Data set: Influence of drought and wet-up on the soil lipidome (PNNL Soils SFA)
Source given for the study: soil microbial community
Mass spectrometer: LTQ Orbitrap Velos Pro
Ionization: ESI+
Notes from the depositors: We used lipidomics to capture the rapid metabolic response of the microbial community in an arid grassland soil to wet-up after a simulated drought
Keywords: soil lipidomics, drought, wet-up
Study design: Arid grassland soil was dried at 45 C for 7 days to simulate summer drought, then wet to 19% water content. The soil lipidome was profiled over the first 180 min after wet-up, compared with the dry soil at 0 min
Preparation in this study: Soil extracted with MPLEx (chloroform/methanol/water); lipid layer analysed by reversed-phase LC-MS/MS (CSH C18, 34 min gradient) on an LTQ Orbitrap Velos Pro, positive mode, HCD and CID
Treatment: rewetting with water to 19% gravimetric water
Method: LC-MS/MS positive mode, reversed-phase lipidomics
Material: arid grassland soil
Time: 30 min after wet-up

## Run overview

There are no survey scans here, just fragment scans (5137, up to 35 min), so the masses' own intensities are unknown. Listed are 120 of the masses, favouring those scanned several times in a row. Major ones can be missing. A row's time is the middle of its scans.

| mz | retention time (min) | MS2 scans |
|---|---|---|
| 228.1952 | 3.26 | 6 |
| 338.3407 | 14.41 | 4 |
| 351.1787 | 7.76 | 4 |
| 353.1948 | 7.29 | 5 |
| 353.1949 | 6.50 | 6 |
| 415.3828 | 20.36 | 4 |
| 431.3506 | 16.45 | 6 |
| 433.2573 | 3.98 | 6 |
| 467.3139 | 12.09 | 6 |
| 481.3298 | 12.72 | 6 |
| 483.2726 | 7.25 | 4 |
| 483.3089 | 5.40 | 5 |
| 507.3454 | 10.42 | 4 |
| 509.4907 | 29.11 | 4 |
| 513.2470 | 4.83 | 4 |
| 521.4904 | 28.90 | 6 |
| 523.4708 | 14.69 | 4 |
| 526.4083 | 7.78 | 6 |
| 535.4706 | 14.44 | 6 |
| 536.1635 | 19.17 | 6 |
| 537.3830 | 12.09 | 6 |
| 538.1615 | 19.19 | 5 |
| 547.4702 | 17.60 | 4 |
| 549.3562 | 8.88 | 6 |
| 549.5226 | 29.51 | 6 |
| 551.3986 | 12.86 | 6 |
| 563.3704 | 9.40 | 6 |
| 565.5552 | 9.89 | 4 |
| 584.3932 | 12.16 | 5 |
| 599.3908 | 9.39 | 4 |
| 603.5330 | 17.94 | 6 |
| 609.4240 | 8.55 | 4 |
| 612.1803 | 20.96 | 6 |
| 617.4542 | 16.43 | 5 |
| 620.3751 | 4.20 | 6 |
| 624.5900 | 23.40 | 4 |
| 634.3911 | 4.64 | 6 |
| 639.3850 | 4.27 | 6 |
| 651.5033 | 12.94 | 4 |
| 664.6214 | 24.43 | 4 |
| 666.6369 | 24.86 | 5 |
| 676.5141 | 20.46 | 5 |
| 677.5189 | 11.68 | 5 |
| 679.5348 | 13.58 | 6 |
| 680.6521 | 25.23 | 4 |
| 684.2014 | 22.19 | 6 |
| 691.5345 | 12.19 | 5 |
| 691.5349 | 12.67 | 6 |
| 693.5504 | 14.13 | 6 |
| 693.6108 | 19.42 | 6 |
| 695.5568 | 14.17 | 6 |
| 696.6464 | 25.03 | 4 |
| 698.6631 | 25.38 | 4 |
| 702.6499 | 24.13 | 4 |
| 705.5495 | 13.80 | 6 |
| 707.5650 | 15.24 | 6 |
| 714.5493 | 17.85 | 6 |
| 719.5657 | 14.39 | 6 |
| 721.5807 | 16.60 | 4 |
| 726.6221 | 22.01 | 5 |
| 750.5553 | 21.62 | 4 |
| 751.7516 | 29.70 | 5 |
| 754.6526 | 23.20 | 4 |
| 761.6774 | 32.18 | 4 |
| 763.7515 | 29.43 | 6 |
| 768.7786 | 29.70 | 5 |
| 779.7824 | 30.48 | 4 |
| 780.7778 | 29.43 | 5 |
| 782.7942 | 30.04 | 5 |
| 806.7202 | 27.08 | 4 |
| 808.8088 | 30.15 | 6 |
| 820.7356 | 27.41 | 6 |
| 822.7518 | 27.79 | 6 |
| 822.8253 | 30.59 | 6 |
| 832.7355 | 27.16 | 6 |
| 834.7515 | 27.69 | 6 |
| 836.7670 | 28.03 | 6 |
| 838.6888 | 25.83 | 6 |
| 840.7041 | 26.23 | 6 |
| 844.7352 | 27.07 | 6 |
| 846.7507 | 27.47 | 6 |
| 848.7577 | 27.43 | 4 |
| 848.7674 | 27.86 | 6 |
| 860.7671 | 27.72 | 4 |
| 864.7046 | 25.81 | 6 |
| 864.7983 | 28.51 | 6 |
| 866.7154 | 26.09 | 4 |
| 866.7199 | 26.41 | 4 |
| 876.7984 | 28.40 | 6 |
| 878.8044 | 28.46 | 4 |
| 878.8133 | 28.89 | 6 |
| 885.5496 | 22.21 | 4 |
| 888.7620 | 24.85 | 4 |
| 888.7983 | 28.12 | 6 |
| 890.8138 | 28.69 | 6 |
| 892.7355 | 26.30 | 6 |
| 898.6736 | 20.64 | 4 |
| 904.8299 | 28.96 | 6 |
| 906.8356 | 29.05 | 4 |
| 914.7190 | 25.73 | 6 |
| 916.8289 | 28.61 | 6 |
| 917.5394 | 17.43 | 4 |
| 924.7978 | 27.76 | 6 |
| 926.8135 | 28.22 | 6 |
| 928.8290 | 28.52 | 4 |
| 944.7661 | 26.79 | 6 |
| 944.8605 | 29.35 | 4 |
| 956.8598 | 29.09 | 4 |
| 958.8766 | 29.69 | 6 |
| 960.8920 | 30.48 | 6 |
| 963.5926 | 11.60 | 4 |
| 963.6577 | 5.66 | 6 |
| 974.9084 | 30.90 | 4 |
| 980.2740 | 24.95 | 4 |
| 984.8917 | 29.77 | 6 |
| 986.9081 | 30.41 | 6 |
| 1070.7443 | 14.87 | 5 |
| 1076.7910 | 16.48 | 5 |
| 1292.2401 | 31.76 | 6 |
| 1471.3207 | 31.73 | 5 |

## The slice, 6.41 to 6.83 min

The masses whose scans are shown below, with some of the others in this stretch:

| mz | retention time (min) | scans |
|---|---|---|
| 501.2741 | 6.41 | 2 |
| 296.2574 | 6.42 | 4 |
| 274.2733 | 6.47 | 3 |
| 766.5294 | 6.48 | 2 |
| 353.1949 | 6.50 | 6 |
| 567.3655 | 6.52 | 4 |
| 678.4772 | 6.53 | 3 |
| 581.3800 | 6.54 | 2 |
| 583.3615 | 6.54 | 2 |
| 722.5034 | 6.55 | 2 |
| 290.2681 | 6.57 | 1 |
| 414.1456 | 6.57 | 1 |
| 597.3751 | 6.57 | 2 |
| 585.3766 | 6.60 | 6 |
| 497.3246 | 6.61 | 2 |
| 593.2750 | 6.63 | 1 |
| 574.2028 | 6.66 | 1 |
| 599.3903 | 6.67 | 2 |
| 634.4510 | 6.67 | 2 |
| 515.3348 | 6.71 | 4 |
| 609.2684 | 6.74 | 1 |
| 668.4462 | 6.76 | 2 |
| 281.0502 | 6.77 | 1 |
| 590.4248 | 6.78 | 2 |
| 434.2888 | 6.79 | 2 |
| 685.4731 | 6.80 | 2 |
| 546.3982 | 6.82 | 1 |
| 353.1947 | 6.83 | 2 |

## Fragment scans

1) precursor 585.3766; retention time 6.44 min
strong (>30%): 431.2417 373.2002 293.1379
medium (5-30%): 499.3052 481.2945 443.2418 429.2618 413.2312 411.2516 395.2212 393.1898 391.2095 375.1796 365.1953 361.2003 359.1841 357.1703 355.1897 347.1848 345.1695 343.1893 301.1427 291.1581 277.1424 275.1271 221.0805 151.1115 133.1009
Ion C35H53O7+, likely [M+H]+ of C35H52O7; structure open.
Annotated peaks:
133.1009: C10H13+
151.1115: C10H15O+
221.0805: C12H13O4+
275.1271: C16H19O4+
277.1424: C16H21O4+
291.1581: C17H23O4+
293.1379: C16H21O5+
301.1427: C18H21O4+
343.1893: C21H27O4+
345.1695: C20H25O5+
347.1848: C20H27O5+
355.1897: C22H27O4+
357.1703: C21H25O5+
359.1841: C21H27O5+
361.2003: C21H29O5+
365.1953: C20H29O6+
373.2002: C22H29O5+
375.1796: C21H27O6+
391.2095: C22H31O6+
393.1898: C21H29O7+
395.2212: C25H31O4+
411.2516: C26H35O4+
413.2312: C25H33O5+
429.2618: C26H37O5+
431.2417: C25H35O6+
443.2418: C26H35O6+
481.2945: C30H41O5+
499.3052: C30H43O6+ (C5H10O lost)

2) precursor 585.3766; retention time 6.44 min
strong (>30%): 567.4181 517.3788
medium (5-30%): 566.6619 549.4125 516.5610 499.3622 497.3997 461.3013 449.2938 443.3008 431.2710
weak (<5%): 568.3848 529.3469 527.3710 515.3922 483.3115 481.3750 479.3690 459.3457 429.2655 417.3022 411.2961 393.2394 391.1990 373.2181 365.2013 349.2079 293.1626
The ion is C35H53O7+. This scan alone may not settle the call. Much of the strong signal is not assigned to this ion.

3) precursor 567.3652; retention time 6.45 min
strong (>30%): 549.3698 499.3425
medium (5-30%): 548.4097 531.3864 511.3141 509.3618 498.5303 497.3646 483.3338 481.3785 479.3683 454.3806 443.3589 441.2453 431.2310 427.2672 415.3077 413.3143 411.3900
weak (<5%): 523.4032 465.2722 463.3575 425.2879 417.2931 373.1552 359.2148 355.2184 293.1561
The ion is C35H51O6+. This scan alone may not settle the call. Much of the strong signal is not assigned to this ion.

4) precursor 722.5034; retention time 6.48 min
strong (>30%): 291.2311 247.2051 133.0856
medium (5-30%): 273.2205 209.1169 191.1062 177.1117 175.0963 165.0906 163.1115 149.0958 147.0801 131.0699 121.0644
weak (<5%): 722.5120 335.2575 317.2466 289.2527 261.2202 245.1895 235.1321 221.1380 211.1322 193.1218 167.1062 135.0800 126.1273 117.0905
[M+NH4]+ of C37H68O12; a weak lead is CCCCCCCCCc1ccc(OCCOCCOCCOCCOCCOCCOCCOCCOCCOCCOCCO)cc1 or something close to it. Likely class: Phenol ethers.
Candidates for C37H68O12 [M+NH4]+, with the chance of each:
CCCCCCCCCc1ccc(OCCOCCOCCOCCOCCOCCOCCOCCOCCOCCOCCO)cc1, p=0.39
CCCCCCC(C)(C)c1ccc(OCCOCCOCCOCCOCCOCCOCCOCCOCCOCCOCCO)cc1, p=0.05
CCC(C)CCC(CC)c1ccc(OCCOCCOCCOCCOCCOCCOCCOCCOCCOCCOCCO)cc1, p=0.05
CCCCCC(C)(CC)c1ccc(OCCOCCOCCOCCOCCOCCOCCOCCOCCOCCOCCO)cc1, p=0.04
other, p=0.47
Annotated peaks:
121.0644: C8H9O+
131.0699: C6H11O3+
133.0856: C6H13O3+
147.0801: C10H11O+
149.0958: C10H13O+
163.1115: C11H15O+
165.0906: C10H13O2+
175.0963: C8H15O4+
177.1117: C8H17O4+
191.1062: C12H15O2+
193.1218: C12H17O2+
209.1169: C12H17O3+
247.2051: C17H27O+
273.2205: C19H29O+
291.2311: C19H31O2+

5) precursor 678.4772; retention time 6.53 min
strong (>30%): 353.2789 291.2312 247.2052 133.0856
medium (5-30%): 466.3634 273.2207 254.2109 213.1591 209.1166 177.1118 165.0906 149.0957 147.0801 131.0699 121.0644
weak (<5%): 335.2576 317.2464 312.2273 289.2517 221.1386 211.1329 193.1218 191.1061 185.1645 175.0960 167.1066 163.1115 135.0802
[M+NH4]+ of C35H64O11; a weak lead is CCCCCCCCCc1ccc(OCCOCCOCCOCCOCCOCCOCCOCCOCCOCCO)cc1 or something close to it.
Candidates for C35H64O11 [M+NH4]+, with the chance of each:
CCCCCCCCCc1ccc(OCCOCCOCCOCCOCCOCCOCCOCCOCCOCCO)cc1, p=0.34
CC(C)CC(C)CC(C)c1ccc(OCCOCCOCCOCCOCCOCCOCCOCCOCCOCCO)cc1, p=0.06
CCC(C)CCC(CC)c1ccc(OCCOCCOCCOCCOCCOCCOCCOCCOCCOCCO)cc1, p=0.06
CCCCCCC(C)(C)c1ccc(OCCOCCOCCOCCOCCOCCOCCOCCOCCOCCO)cc1, p=0.04
CC(C)CCCCCCc1ccc(OCCOCCOCCOCCOCCOCCOCCOCCOCCOCCO)cc1, p=0.03
other, p=0.47
Annotated peaks:
121.0644: C8H9O+
131.0699: C6H11O3+
133.0856: C6H13O3+
147.0801: C10H11O+
149.0957: C10H13O+
163.1115: C11H15O+
165.0906: C10H13O2+
175.0960: C8H15O4+
177.1118: C8H17O4+
191.1061: C12H15O2+
209.1166: C12H17O3+
247.2052: C17H27O+
254.2109: C15H28NO2+
273.2207: C19H29O+
291.2312: C19H31O2+
335.2576: C21H35O3+
466.3634: C28H50O5+•

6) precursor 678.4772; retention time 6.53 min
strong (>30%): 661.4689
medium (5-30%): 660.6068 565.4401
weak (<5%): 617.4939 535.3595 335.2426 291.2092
The ion is C35H68NO11+. This scan alone may not settle the call. Much of the strong signal is not assigned to this ion.

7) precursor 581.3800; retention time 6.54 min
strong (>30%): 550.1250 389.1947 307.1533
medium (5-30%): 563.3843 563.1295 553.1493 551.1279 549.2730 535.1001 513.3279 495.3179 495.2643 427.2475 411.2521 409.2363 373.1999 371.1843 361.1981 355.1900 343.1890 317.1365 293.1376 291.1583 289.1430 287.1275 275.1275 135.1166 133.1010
Small ions: 135.1166 C10H15+, 133.1010 C10H13+. No formula scored well. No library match.

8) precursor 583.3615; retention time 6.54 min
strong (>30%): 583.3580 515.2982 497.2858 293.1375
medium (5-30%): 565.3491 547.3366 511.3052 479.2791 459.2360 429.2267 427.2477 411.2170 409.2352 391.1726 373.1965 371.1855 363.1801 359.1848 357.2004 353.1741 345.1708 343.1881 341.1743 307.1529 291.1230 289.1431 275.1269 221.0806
The ion is C35H51O7+. Likely class: Prenol lipids.
Annotated peaks:
221.0806: C12H13O4+
275.1269: C16H19O4+
289.1431: C17H21O4+
291.1230: C16H19O5+
293.1375: C16H21O5+
307.1529: C17H23O5+
341.1743: C21H25O4+
343.1881: C21H27O4+
353.1741: C22H25O4+
359.1848: C21H27O5+
363.1801: C20H27O6+
371.1855: C22H27O5+
391.1726: C21H27O7+
409.2352: C26H33O4+
411.2170: C25H31O5+
427.2477: C26H35O5+
429.2267: C25H33O6+
459.2360: C26H35O7+
479.2791: C30H39O5+
497.2858: C30H41O6+ (C5H10O lost)
511.3052: C31H43O6+ (C4H8O lost)
515.2982: C30H43O7+ (C5H8 lost)
565.3491: C35H49O6+ (H2O lost)
583.3580: C35H51O7+ (precursor)

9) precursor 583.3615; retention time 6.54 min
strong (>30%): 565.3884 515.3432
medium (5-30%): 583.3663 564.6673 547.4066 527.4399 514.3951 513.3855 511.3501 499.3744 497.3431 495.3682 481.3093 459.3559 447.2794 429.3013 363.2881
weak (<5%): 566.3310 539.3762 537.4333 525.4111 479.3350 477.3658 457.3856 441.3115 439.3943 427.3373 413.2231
The ion is C35H51O7+. This scan alone may not settle the call. Much of the strong signal is not assigned to this ion.

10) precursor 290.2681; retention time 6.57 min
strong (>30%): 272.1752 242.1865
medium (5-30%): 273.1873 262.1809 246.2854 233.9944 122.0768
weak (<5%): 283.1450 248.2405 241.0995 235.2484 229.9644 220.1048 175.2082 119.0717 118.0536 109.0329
Tentative composition C16H36NO3+. This scan alone may not settle the call. Much of the strong signal is not assigned to this ion.

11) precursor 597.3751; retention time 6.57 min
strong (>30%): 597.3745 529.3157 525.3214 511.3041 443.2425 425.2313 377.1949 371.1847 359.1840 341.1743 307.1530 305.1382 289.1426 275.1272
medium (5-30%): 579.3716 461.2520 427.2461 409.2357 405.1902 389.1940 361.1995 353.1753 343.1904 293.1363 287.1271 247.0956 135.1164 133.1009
Ion C36H53O7+, likely [M+H]+ of C36H52O7; structure open. Likely class: Prenol lipids.
Annotated peaks:
133.1009: C10H13+
135.1164: C10H15+
247.0956: C14H15O4+
275.1272: C16H19O4+
287.1271: C17H19O4+
289.1426: C17H21O4+
293.1363: C16H21O5+
305.1382: C17H21O5+
307.1530: C17H23O5+
341.1743: C21H25O4+
343.1904: C21H27O4+
353.1753: C22H25O4+
359.1840: C21H27O5+
361.1995: C21H29O5+
371.1847: C22H27O5+
377.1949: C21H29O6+
389.1940: C22H29O6+
405.1902: C22H29O7+
409.2357: C26H33O4+
425.2313: C26H33O5+
427.2461: C26H35O5+
443.2425: C26H35O6+
461.2520: C26H37O7+
511.3041: C31H43O6+ (C5H10O lost)
525.3214: C32H45O6+ (C4H8O lost)
529.3157: C31H45O7+ (C5H8 lost)
597.3745: C36H53O7+ (precursor)

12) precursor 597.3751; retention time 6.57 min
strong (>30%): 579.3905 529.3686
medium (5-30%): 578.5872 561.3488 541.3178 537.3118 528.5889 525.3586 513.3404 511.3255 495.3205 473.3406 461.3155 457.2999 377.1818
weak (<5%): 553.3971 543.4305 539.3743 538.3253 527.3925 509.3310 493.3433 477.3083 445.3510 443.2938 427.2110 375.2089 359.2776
The ion is C36H53O7+. This scan alone may not settle the call. Much of the strong signal is not assigned to this ion.

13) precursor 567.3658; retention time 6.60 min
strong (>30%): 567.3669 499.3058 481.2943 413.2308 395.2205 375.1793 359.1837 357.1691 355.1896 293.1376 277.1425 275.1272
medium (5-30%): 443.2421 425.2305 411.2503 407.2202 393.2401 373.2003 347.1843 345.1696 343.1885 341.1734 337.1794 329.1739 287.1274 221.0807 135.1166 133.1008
Ion C35H51O6+, likely [M+H]+ of C35H50O6; structure open.
Annotated peaks:
133.1008: C10H13+
135.1166: C10H15+
221.0807: C12H13O4+
275.1272: C16H19O4+
277.1425: C16H21O4+
287.1274: C17H19O4+
293.1376: C16H21O5+
329.1739: C20H25O4+
337.1794: C22H25O3+
341.1734: C21H25O4+
343.1885: C21H27O4+
345.1696: C20H25O5+
347.1843: C20H27O5+
355.1896: C22H27O4+
357.1691: C21H25O5+
359.1837: C21H27O5+
373.2003: C22H29O5+
375.1793: C21H27O6+
393.2401: C26H33O3+
395.2205: C25H31O4+
407.2202: C26H31O4+
411.2503: C26H35O4+
413.2308: C25H33O5+
425.2305: C26H33O5+
443.2421: C26H35O6+
481.2943: C30H41O5+ (C5H10O lost)
499.3058: C30H43O6+ (C5H8 lost)
567.3669: C35H51O6+ (precursor)

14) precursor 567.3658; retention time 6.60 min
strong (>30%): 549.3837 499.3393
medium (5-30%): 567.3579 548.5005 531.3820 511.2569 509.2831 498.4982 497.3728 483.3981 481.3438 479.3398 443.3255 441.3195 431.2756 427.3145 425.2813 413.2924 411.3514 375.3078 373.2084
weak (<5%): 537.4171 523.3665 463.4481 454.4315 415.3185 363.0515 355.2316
The ion is C35H51O6+. This scan alone may not settle the call.

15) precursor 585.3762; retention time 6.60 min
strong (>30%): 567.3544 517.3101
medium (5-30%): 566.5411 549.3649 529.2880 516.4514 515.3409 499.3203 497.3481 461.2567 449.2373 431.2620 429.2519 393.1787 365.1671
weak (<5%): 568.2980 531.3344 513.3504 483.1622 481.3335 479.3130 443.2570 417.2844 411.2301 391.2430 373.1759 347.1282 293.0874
The ion is C35H53O7+. This scan alone may not settle the call. Much of the strong signal is not assigned to this ion.

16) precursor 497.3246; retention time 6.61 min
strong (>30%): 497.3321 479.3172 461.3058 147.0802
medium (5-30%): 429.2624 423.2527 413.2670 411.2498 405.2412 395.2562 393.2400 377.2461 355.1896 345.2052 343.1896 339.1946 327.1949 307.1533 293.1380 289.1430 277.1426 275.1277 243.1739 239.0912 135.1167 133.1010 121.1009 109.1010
Precursor loses C5H8 to 429.2624. Small ions: 135.1167 C10H15+, 133.1010 C10H13+, 121.1009 C9H13+, 109.1010 C8H13+. No formula scored well. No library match.

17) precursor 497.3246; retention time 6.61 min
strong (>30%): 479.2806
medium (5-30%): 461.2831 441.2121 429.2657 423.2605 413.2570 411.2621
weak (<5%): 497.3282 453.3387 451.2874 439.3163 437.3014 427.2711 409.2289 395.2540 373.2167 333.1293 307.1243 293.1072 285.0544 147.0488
Tentative composition C31H45O5+. This scan alone may not settle the call. Much of the strong signal is not assigned to this ion.

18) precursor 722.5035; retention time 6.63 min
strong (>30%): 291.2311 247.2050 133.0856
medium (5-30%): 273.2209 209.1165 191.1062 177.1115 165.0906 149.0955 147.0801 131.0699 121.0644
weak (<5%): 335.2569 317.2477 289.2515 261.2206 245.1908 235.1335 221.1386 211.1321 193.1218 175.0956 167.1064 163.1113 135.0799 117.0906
[M+NH4]+ of C37H68O12; a weak lead is CCCCCCCCCc1ccc(OCCOCCOCCOCCOCCOCCOCCOCCOCCOCCOCCO)cc1 or something close to it. Likely class: Phenol ethers.
Candidates for C37H68O12 [M+NH4]+, with the chance of each:
CCCCCCCCCc1ccc(OCCOCCOCCOCCOCCOCCOCCOCCOCCOCCOCCO)cc1, p=0.39
CCCCCCC(C)(C)c1ccc(OCCOCCOCCOCCOCCOCCOCCOCCOCCOCCOCCO)cc1, p=0.05
CCC(C)CCC(CC)c1ccc(OCCOCCOCCOCCOCCOCCOCCOCCOCCOCCOCCO)cc1, p=0.05
CCCCCC(C)(CC)c1ccc(OCCOCCOCCOCCOCCOCCOCCOCCOCCOCCOCCO)cc1, p=0.04
other, p=0.47
Annotated peaks:
121.0644: C8H9O+
131.0699: C6H11O3+
133.0856: C6H13O3+
147.0801: C10H11O+
149.0955: C10H13O+
165.0906: C10H13O2+
177.1115: C8H17O4+
191.1062: C12H15O2+
193.1218: C12H17O2+
209.1165: C12H17O3+
247.2050: C17H27O+
273.2209: C19H29O+
291.2311: C19H31O2+
335.2569: C21H35O3+

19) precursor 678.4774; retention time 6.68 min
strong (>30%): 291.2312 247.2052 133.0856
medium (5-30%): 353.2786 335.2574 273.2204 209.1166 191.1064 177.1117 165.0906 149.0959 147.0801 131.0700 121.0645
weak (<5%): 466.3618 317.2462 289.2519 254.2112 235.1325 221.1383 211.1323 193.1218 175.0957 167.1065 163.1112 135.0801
[M+NH4]+ of C35H64O11; a weak lead is CCCCCCCCCc1ccc(OCCOCCOCCOCCOCCOCCOCCOCCOCCOCCO)cc1 or something close to it. Likely class: Phenol ethers.
Candidates for C35H64O11 [M+NH4]+, with the chance of each:
CCCCCCCCCc1ccc(OCCOCCOCCOCCOCCOCCOCCOCCOCCOCCO)cc1, p=0.34
CC(C)CC(C)CC(C)c1ccc(OCCOCCOCCOCCOCCOCCOCCOCCOCCOCCO)cc1, p=0.06
CCC(C)CCC(CC)c1ccc(OCCOCCOCCOCCOCCOCCOCCOCCOCCOCCO)cc1, p=0.06
CCCCCCC(C)(C)c1ccc(OCCOCCOCCOCCOCCOCCOCCOCCOCCOCCO)cc1, p=0.04
CC(C)CCCCCCc1ccc(OCCOCCOCCOCCOCCOCCOCCOCCOCCOCCO)cc1, p=0.03
other, p=0.47
Annotated peaks:
121.0645: C8H9O+
131.0700: C6H11O3+
133.0856: C6H13O3+
147.0801: C10H11O+
149.0959: C10H13O+
163.1112: C11H15O+
165.0906: C10H13O2+
177.1117: C8H17O4+
191.1064: C12H15O2+
193.1218: C12H17O2+
209.1166: C12H17O3+
247.2052: C17H27O+
273.2204: C19H29O+
289.2519: C20H33O+
291.2312: C19H31O2+
335.2574: C21H35O3+

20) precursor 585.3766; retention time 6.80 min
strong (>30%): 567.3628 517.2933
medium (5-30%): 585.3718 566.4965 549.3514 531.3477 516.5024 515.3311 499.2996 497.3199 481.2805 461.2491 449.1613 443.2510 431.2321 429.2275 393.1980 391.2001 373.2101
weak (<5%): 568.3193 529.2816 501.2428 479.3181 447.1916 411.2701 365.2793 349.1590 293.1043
The ion is C35H53O7+. This scan alone may not settle the call. Much of the strong signal is not assigned to this ion.

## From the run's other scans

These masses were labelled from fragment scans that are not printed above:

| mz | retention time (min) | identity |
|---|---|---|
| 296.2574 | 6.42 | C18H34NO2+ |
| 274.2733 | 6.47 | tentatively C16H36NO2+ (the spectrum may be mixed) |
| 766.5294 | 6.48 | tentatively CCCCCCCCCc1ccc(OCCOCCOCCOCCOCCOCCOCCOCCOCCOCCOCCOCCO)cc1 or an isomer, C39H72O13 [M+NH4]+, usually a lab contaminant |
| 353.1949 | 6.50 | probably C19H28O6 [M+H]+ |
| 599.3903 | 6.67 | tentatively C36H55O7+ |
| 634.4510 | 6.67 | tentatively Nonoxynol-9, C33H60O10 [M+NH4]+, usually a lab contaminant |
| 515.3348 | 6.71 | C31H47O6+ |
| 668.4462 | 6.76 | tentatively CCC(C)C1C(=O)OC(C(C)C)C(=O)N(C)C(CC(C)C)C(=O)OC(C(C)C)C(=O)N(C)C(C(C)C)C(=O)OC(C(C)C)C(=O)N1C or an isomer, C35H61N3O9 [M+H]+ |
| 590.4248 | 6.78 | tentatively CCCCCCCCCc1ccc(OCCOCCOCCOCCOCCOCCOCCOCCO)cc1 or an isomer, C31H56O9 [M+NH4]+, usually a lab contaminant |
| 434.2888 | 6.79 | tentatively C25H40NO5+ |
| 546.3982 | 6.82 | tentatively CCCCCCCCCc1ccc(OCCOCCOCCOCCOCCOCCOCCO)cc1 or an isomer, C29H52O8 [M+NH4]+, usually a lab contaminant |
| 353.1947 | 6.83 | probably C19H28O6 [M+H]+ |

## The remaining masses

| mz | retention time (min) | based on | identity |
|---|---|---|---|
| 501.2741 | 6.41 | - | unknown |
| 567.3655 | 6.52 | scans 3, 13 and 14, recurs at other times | probably C35H50O6 [M+H]+ (perhaps background, or a peak's tail) |
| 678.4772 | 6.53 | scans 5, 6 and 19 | tentatively CCCCCCCCCc1ccc(OCCOCCOCCOCCOCCOCCOCCOCCOCCOCCO)cc1 or an isomer, C35H64O11 [M+NH4]+, usually a lab contaminant |
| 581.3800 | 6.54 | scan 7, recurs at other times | unknown (perhaps background, or a peak's tail) |
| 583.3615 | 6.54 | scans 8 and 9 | C35H51O7+ |
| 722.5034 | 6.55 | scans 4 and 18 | tentatively CCCCCCCCCc1ccc(OCCOCCOCCOCCOCCOCCOCCOCCOCCOCCOCCO)cc1 or an isomer, C37H68O12 [M+NH4]+, usually a lab contaminant |
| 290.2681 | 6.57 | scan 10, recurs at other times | tentatively C16H36NO3+ (the spectrum may be mixed) (perhaps background, or a peak's tail) |
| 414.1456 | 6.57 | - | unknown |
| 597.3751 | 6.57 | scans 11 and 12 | probably C36H52O7 [M+H]+ |
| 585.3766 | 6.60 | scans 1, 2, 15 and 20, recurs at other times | probably C35H52O7 [M+H]+ (perhaps background, or a peak's tail) |
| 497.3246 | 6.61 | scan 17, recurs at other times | tentatively C31H45O5+ (the spectrum may be mixed) (perhaps background, or a peak's tail) |
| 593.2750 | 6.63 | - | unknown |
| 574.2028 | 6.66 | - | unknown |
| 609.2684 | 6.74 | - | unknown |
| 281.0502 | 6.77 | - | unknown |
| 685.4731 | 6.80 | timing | probably [M+NH4]+ of the molecule that gives 668.4462 (C35H61N3O9) |

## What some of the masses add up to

- At 6.76 min, 2 masses probably come from one molecule, tentatively CCC(C)C1C(=O)OC(C(C)C)C(=O)N(C)C(CC(C)C)C(=O)OC(C(C)C)C(=O)N(C)C(C(C)C)C(=O)OC(C(C)C)C(=O)N1C or an isomer (C35H61N3O9): 668.4462 [M+H]+ and 685.4731 [M+NH4]+.